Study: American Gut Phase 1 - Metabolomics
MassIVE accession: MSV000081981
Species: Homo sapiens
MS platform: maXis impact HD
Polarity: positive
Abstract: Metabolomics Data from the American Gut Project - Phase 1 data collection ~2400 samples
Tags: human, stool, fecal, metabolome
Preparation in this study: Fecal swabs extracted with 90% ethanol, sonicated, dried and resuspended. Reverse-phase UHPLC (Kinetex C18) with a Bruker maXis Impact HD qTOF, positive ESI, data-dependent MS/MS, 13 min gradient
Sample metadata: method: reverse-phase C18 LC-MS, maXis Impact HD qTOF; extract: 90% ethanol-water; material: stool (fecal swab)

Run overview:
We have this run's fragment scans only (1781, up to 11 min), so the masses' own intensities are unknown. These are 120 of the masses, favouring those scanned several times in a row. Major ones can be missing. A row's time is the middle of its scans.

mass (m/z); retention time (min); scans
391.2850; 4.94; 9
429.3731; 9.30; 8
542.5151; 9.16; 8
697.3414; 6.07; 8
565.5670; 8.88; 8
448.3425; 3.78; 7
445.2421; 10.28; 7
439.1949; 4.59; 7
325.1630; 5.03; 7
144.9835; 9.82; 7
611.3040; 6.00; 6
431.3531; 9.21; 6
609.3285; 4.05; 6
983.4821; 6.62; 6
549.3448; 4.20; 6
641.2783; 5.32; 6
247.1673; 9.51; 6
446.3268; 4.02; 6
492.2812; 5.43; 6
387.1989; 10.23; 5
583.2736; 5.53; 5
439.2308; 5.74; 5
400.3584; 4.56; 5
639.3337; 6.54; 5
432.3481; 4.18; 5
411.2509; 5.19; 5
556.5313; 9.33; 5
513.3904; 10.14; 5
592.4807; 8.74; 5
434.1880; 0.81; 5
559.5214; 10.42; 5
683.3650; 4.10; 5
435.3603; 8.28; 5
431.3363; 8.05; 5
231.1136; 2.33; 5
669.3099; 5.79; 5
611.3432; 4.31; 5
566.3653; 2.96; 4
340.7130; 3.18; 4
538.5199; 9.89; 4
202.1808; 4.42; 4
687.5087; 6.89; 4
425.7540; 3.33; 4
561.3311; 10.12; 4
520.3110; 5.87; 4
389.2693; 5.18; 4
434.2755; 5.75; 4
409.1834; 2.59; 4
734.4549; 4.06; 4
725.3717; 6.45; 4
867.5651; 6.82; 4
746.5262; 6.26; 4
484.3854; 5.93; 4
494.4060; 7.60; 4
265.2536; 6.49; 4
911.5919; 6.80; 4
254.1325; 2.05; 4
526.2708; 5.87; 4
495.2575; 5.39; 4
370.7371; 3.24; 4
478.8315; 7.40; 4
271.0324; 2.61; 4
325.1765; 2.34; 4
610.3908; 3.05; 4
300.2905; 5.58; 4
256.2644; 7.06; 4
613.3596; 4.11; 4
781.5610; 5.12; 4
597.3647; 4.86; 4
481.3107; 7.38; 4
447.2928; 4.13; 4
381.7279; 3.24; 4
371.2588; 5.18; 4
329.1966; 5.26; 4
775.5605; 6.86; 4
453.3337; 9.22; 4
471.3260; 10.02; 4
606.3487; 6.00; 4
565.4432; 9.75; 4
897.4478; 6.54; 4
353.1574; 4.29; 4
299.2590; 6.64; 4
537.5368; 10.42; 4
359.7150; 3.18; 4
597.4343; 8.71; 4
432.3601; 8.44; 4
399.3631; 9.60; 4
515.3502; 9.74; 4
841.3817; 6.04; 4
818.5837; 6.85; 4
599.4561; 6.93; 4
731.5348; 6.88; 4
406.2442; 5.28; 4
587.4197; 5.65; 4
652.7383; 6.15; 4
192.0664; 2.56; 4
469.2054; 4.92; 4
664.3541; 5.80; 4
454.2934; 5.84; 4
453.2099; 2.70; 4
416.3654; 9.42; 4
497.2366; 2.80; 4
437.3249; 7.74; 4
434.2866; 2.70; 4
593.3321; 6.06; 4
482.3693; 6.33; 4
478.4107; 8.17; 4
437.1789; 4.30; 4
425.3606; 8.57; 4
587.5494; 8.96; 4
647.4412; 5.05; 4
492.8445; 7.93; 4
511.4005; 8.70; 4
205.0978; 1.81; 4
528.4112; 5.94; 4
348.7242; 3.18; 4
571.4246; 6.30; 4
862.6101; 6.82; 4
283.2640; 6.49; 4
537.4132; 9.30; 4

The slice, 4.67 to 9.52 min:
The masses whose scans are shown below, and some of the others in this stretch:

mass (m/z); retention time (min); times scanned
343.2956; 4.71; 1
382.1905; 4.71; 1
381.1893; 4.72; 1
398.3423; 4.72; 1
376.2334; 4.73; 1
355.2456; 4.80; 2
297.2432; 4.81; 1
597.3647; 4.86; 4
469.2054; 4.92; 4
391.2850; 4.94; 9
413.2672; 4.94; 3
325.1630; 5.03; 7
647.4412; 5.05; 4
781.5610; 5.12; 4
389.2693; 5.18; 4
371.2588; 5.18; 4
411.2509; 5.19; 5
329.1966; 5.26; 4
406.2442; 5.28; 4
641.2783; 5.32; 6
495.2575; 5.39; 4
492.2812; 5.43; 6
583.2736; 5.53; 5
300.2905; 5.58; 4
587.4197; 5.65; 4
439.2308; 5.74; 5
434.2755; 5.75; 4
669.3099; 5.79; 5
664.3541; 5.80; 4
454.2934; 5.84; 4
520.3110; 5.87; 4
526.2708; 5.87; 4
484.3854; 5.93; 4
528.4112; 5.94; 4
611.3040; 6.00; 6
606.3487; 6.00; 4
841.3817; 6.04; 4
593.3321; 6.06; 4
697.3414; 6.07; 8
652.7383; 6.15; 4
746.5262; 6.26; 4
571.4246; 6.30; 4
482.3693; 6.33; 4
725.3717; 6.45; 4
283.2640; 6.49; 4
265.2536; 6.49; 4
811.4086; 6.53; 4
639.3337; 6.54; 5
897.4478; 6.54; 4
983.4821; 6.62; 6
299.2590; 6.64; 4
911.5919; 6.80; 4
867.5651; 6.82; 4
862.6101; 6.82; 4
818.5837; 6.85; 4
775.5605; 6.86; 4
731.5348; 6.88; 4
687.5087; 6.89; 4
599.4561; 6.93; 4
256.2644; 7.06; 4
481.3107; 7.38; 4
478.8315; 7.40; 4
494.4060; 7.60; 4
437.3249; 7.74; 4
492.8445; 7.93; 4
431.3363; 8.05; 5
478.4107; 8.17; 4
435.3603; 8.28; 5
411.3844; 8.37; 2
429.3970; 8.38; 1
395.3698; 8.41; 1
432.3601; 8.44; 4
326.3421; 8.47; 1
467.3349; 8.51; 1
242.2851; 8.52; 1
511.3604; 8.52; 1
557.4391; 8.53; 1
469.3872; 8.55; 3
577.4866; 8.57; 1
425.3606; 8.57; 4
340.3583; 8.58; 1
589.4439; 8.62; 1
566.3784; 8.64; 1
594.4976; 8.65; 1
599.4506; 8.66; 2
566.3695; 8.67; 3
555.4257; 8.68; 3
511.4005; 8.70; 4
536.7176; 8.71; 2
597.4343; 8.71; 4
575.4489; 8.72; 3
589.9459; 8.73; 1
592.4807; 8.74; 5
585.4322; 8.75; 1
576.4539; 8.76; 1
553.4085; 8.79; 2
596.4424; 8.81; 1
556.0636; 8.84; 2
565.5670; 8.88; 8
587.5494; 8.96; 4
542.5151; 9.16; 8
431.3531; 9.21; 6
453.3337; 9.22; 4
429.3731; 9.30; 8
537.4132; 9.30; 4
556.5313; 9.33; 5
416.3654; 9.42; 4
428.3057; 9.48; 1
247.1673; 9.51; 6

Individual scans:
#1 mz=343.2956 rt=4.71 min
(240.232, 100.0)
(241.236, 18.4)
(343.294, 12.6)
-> Ion formula C19H39N2O3+; adduct and structure open. A better scan would help confirm this.

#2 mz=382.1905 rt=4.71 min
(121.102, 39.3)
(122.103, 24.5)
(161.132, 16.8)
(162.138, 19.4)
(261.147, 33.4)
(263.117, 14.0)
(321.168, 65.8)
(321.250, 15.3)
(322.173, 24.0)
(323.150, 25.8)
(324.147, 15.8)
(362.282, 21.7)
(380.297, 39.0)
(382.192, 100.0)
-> Best ion formula, uncertain: C18H30NaO7+. The selected precursor is its M+1 isotope peak.

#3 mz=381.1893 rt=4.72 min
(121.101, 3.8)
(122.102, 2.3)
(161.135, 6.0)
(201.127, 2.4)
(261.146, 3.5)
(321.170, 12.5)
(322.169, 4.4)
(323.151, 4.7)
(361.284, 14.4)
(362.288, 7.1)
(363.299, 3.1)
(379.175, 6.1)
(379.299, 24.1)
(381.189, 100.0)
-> Ion C18H30NaO7+, likely [M+Na]+ of C18H30O7; structure open.

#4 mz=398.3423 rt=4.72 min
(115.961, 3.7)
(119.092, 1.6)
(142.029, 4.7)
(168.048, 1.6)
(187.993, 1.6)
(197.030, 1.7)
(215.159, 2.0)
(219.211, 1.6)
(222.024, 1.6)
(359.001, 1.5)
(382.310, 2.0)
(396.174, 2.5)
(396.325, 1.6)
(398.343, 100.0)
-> Best ion formula, uncertain: C27H44NO+. A better scan would help confirm this.

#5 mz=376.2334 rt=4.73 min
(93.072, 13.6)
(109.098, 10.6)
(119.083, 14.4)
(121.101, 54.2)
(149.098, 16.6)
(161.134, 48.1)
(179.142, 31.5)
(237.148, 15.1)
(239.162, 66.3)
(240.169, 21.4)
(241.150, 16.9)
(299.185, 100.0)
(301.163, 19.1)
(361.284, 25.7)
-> Comes out with scan 3, and together they fit one molecule, C18H30O7, as [M+Na]+ there and [M+NH4]+ here. So this ion is probably C18H34NO7+.

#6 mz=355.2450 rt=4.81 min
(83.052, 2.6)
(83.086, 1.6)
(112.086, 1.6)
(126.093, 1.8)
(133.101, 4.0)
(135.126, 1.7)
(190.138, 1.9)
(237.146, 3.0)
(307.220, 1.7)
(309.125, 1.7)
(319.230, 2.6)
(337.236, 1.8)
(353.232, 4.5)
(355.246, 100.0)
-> Ion formula C18H36NaO5+; adduct and structure open. This ion alone may not settle the call.

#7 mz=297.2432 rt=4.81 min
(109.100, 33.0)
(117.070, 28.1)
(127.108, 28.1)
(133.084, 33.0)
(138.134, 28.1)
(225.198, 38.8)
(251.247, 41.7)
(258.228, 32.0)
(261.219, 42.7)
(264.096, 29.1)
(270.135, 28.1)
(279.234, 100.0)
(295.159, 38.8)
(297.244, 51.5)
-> Best ion formula, uncertain: C18H33O3+. A better scan would help confirm this. Some main peaks are unassigned, so the spectrum may be mixed.

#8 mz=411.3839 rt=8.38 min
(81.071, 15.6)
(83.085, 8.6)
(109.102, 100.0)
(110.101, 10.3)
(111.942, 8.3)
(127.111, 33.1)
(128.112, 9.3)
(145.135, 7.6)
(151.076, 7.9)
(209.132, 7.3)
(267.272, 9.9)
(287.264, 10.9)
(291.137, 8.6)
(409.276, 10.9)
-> Ion formula C26H51O3+; adduct and structure open. A better scan would help confirm this.

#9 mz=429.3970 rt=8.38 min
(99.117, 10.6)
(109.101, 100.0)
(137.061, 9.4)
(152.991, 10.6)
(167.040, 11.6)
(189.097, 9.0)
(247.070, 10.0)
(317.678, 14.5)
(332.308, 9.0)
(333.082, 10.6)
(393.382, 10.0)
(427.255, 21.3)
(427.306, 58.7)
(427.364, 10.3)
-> Fragments with one fitting formula: 109.101 C8H13+, 99.117 C7H15+.

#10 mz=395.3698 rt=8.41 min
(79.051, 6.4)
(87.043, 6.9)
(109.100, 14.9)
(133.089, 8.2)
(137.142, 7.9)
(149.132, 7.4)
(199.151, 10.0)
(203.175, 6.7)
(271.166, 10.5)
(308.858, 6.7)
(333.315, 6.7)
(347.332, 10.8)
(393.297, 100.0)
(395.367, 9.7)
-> Best ion formula, uncertain: C29H47+. A better scan would help confirm this. Some main peaks are unassigned, so the spectrum may be mixed.

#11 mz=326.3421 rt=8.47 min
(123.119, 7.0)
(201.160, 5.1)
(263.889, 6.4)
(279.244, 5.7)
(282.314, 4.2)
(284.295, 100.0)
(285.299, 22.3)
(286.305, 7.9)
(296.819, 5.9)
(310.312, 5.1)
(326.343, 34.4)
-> Mass differences fit C3H6 to 284.295. Ion formula C21H44NO+; adduct and structure open. A better scan would help confirm this.
Ranked candidates for C21H43NO [M+H]+:
N-propyloctadecanamide, CCCCCCCCCCCCCCCCCC(=O)NCCC 13%
other 87%

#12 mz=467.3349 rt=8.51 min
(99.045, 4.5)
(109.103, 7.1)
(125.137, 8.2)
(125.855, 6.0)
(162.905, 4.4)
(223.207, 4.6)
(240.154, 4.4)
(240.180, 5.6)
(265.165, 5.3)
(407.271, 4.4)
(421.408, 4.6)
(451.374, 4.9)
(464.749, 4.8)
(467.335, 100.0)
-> Best ion formula, uncertain: C25H48NaO6+. This ion alone may not settle the call.

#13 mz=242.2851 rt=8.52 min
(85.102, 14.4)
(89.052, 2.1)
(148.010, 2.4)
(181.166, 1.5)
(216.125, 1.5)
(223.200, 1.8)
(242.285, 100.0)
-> Best ion formula, uncertain: C16H36N+.

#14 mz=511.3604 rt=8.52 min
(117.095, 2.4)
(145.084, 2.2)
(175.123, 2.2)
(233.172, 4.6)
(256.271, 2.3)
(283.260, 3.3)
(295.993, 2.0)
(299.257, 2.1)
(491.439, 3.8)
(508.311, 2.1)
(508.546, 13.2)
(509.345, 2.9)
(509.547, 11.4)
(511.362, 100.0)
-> Best ion formula, uncertain: C27H52NaO7+. This ion alone may not settle the call.

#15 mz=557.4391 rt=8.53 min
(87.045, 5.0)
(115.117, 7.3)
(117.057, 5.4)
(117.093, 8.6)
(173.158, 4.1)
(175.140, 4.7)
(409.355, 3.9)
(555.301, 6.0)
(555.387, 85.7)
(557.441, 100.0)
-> Best ion formula, uncertain: C30H62NaO7+. This ion alone may not settle the call.

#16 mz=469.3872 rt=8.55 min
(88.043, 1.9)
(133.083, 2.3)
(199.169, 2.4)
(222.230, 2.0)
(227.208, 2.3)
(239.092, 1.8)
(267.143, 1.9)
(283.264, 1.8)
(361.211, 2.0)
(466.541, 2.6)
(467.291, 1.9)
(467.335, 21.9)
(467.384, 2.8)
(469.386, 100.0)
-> Best ion formula, uncertain: C26H54NaO5+. This ion alone may not settle the call.

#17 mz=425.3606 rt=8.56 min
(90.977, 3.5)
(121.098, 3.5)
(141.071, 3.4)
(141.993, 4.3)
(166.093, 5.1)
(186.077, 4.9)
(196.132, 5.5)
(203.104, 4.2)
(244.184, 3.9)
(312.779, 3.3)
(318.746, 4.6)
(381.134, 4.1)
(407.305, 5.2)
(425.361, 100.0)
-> Best ion formula, uncertain: C26H49O4+. A better scan would help confirm this.

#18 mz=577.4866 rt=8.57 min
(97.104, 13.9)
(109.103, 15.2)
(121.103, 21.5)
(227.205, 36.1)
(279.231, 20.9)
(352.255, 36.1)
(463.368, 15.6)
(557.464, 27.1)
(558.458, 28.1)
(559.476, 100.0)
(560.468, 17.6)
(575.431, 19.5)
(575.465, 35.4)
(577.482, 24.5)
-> Mass differences fit H2O to 559.476. Ion formula C36H65O5+; adduct and structure open. A better scan would help confirm this.

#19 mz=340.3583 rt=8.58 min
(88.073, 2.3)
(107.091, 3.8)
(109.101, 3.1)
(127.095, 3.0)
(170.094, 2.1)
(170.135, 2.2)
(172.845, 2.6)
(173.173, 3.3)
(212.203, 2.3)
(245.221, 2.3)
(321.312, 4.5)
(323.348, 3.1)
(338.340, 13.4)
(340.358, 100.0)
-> Ion formula C22H46NO+; adduct and structure open. A better scan would help confirm this.

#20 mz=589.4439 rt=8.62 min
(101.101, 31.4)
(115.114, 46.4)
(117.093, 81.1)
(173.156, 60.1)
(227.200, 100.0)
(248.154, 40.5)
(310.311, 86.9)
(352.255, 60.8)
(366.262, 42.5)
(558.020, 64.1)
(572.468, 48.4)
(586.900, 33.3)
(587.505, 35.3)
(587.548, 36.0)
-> Best ion formula, uncertain: C36H61O6+. A better scan would help confirm this. Some main peaks are unassigned, so the spectrum may be mixed.

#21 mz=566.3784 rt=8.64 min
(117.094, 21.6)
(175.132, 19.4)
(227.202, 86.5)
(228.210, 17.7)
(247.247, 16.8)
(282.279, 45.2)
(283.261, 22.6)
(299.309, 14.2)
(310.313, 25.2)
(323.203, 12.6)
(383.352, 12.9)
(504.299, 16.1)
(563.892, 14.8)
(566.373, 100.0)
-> No confident match or formula.

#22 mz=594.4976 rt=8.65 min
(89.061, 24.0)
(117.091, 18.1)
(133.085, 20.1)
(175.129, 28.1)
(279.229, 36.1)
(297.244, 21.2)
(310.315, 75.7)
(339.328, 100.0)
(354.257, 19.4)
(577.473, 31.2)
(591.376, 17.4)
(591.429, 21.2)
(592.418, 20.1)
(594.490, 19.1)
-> Mass differences fit NH3 to 577.473. Best ion formula, uncertain: C32H68NO8+. A better scan would help confirm this. Some main peaks are unassigned, so the spectrum may be mixed.

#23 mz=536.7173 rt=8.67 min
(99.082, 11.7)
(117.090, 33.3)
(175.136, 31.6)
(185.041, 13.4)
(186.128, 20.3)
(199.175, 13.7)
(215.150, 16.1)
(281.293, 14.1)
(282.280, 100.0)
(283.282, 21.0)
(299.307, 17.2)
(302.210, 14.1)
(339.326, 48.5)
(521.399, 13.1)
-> No confident match or formula.

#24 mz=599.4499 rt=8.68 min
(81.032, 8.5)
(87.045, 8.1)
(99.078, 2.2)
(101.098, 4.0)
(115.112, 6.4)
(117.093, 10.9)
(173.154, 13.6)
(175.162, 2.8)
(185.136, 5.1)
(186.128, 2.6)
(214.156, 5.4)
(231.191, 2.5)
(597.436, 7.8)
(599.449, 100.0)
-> Best ion formula, uncertain: C32H64NaO8+. This ion alone may not settle the call.

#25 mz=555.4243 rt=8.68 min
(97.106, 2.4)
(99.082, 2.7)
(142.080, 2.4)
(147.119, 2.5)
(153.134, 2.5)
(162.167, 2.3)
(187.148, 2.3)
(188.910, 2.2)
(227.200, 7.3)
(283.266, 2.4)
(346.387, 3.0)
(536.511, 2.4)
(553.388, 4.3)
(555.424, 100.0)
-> Ion formula C30H60NaO7+; adduct and structure open. A better scan would help confirm this.

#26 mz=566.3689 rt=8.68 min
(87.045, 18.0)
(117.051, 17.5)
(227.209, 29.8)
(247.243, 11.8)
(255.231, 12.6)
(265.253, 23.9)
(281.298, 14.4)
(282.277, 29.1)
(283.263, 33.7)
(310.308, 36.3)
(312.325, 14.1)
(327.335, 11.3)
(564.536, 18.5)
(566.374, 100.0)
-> Fragments with one fitting formula: 87.045 C4H7O2+.

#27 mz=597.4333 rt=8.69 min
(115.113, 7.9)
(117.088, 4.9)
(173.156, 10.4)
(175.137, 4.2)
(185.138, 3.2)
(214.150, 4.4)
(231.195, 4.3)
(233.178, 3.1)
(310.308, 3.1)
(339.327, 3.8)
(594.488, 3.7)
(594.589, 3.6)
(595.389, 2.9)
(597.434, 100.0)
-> Best ion formula, uncertain: C32H62NaO8+. This ion alone may not settle the call.

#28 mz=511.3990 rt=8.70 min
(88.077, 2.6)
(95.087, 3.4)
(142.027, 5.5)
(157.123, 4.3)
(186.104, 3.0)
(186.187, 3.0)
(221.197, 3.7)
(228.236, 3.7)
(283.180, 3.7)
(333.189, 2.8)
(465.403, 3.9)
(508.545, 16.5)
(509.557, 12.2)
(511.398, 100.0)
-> Best ion formula, uncertain: C28H56NaO6+. A better scan would help confirm this.

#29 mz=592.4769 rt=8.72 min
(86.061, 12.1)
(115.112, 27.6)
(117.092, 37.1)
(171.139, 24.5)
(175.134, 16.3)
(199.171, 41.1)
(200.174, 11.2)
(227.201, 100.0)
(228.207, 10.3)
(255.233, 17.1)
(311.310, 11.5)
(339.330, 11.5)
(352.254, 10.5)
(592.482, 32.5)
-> Best ion formula, uncertain: C32H66NO8+. This ion alone may not settle the call.

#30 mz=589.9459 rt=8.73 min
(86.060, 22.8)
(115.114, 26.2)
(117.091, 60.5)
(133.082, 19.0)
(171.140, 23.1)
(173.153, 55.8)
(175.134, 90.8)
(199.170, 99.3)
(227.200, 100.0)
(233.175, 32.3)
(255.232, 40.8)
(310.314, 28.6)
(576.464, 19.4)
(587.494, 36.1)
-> Fragments with one fitting formula: 86.060 C4H8NO+.

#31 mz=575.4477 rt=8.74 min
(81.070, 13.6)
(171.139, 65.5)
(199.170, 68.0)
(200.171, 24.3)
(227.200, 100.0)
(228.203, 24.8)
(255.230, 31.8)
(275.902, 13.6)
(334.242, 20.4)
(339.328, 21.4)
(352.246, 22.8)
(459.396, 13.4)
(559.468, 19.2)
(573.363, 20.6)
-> Best ion formula, uncertain: C32H63O8+. A better scan would help confirm this.

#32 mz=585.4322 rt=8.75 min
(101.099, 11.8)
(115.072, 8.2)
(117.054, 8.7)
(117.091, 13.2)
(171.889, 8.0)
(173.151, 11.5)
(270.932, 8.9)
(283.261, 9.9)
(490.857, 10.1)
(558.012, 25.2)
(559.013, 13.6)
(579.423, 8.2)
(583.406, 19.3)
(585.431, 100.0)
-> Fragments with one fitting formula: 117.091 C6H13O2+, 117.054 C5H9O3+.

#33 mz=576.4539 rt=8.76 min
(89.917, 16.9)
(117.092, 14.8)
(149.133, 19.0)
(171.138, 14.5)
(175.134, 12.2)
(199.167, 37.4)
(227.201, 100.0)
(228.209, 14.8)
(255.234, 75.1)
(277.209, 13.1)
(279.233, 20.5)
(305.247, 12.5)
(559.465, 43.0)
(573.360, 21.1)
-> Best ion formula, uncertain: C32H63O8+. The selected precursor is its M+1 isotope peak.

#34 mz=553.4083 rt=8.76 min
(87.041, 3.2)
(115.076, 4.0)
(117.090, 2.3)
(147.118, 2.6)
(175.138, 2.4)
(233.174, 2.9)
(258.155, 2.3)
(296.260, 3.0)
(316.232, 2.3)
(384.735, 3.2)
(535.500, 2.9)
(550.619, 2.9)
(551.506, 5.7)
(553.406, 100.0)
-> Best ion formula, uncertain: C30H58NaO7+. A better scan would help confirm this.

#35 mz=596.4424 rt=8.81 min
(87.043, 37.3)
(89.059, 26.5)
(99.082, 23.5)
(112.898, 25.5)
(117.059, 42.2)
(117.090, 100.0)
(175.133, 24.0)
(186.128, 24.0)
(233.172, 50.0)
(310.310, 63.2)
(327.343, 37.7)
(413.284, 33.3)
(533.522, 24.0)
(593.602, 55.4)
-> Fragments with one fitting formula: 89.059 C4H9O2+, 87.043 C4H7O2+.

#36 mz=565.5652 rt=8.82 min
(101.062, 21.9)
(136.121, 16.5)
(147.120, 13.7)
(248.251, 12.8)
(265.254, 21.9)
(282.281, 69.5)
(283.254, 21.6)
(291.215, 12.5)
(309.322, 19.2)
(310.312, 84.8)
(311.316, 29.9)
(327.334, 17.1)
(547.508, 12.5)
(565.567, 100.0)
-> Best ion formula, uncertain: C36H73N2O2+. A better scan would help confirm this.

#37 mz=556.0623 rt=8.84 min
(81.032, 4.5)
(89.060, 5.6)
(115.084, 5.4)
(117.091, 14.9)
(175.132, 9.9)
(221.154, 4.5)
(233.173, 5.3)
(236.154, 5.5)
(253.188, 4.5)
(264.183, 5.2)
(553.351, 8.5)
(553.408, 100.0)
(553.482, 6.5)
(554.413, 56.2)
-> Fragments with one fitting formula: 117.091 C6H13O2+, 89.060 C4H9O2+.

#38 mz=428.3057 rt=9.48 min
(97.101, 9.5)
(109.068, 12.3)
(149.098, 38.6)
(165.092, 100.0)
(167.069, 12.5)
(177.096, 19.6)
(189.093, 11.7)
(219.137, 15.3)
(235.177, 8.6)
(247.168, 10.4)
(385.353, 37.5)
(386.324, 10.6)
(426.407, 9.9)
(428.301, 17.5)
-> Fragments with one fitting formula: 165.092 C10H13O2+, 97.101 C7H13+.

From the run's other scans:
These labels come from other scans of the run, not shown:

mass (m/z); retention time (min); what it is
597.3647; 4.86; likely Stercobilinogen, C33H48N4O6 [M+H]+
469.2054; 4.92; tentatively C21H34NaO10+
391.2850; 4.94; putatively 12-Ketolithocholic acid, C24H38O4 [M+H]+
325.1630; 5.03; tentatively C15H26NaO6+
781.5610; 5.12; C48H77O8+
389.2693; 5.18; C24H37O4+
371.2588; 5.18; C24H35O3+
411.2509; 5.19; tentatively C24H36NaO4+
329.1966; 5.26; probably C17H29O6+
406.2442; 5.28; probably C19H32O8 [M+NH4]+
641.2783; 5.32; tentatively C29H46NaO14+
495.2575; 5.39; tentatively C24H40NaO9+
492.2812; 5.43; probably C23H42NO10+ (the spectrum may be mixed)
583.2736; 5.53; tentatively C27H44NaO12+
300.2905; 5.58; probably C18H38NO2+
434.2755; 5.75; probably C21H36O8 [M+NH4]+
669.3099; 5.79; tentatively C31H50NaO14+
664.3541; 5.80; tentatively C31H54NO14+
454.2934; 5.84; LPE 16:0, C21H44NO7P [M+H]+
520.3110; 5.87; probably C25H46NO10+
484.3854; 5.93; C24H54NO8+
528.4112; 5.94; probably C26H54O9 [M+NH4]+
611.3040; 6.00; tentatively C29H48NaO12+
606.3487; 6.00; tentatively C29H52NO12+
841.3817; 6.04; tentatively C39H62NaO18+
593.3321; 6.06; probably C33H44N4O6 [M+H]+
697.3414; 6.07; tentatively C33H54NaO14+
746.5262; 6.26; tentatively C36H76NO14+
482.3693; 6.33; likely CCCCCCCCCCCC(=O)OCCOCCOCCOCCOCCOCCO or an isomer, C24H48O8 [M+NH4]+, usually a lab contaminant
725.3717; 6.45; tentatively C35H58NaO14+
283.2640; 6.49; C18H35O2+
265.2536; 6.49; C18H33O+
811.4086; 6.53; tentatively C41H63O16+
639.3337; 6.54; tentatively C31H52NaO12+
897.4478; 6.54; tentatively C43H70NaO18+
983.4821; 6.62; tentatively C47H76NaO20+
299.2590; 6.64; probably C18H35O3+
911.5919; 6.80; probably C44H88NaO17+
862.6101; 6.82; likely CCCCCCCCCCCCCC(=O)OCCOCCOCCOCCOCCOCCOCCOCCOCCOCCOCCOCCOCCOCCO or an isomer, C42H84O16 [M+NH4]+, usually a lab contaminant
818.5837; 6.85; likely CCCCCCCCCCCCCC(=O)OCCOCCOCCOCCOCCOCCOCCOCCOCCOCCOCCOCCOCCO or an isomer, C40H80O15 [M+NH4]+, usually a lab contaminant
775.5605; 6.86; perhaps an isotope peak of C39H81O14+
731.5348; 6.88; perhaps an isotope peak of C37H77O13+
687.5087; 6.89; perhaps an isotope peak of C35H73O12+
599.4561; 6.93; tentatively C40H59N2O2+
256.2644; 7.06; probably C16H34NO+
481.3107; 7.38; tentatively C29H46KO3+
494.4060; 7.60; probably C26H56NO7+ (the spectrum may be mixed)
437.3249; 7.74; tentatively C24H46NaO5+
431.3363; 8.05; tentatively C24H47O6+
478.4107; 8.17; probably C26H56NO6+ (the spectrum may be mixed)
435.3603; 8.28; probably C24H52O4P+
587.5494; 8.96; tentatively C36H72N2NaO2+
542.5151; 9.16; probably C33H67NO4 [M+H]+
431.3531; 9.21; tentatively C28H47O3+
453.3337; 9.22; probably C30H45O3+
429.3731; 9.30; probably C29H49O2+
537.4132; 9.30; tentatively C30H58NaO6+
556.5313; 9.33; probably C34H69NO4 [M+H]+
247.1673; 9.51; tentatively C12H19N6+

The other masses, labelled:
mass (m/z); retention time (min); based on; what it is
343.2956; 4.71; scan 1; probably C19H39N2O3+
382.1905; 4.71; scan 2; perhaps an isotope peak of C18H30NaO7+
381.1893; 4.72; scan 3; probably C18H30O7 [M+Na]+
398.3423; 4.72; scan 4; tentatively C27H44NO+
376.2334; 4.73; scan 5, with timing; probably [M+NH4]+ of the molecule that gives 381.1893 (C18H30O7)
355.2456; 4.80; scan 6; probably C18H36NaO5+
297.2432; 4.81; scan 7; tentatively C18H33O3+ (the spectrum may be mixed)
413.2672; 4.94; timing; probably [M+Na]+ of the molecule that gives 391.2850 (putatively 12-Ketolithocholic acid)
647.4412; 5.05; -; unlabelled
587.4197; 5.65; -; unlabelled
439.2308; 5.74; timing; probably [M+Na]+ of the molecule that gives 434.2755 (C21H36O8)
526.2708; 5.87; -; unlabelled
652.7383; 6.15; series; probably an ethoxylated polymer, one of a series 44.026 Da apart in neutral mass
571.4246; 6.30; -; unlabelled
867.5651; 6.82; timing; probably [M+Na]+ of the molecule that gives 862.6101 (C42H84O16), usually a lab contaminant
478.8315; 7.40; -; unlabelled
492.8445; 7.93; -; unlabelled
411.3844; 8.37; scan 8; probably C26H51O3+
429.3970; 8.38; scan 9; unlabelled
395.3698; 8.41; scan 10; tentatively C29H47+ (the spectrum may be mixed)
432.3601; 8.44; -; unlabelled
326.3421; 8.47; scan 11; probably C21H44NO+
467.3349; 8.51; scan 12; tentatively C25H48NaO6+
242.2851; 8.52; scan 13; tentatively C16H36N+
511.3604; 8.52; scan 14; tentatively C27H52NaO7+
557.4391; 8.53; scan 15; tentatively C30H62NaO7+
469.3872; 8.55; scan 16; tentatively C26H54NaO5+
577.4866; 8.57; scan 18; probably C36H65O5+
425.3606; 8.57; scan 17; tentatively C26H49O4+
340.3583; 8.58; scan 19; probably C22H46NO+
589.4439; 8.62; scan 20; tentatively C36H61O6+ (the spectrum may be mixed)
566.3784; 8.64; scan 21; unlabelled
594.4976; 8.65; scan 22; tentatively C32H68NO8+ (the spectrum may be mixed)
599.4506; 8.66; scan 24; tentatively C32H64NaO8+
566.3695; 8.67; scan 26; unlabelled
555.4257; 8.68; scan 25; probably C30H60NaO7+
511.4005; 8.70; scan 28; tentatively C28H56NaO6+
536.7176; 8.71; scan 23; unlabelled
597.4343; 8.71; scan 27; tentatively C32H62NaO8+
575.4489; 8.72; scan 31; tentatively C32H63O8+
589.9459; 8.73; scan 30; unlabelled
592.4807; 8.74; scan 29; tentatively C32H66NO8+
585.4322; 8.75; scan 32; unlabelled
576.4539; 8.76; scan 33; perhaps an isotope peak of C32H63O8+
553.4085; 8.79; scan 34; tentatively C30H58NaO7+
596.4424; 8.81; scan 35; unlabelled
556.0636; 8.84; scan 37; unlabelled
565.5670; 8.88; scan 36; tentatively C36H73N2O2+
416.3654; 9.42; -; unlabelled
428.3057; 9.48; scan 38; unlabelled

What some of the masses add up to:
- At 4.72 min, 2 masses probably come from one molecule, C18H30O7: 381.1893 [M+Na]+ and 376.2334 [M+NH4]+.
- At 4.94 min, 2 masses probably come from one molecule, putatively 12-Ketolithocholic acid (C24H38O4): 391.2850 [M+H]+ and 413.2672 [M+Na]+.
- At 5.75 min, 2 masses probably come from one molecule, C21H36O8: 434.2755 [M+NH4]+ and 439.2308 [M+Na]+.
- At 6.82 min, 2 masses probably come from one molecule, likely CCCCCCCCCCCCCC(=O)OCCOCCOCCOCCOCCOCCOCCOCCOCCOCCOCCOCCOCCOCCO or an isomer (C42H84O16), usually a lab contaminant: 862.6101 [M+NH4]+ and 867.5651 [M+Na]+.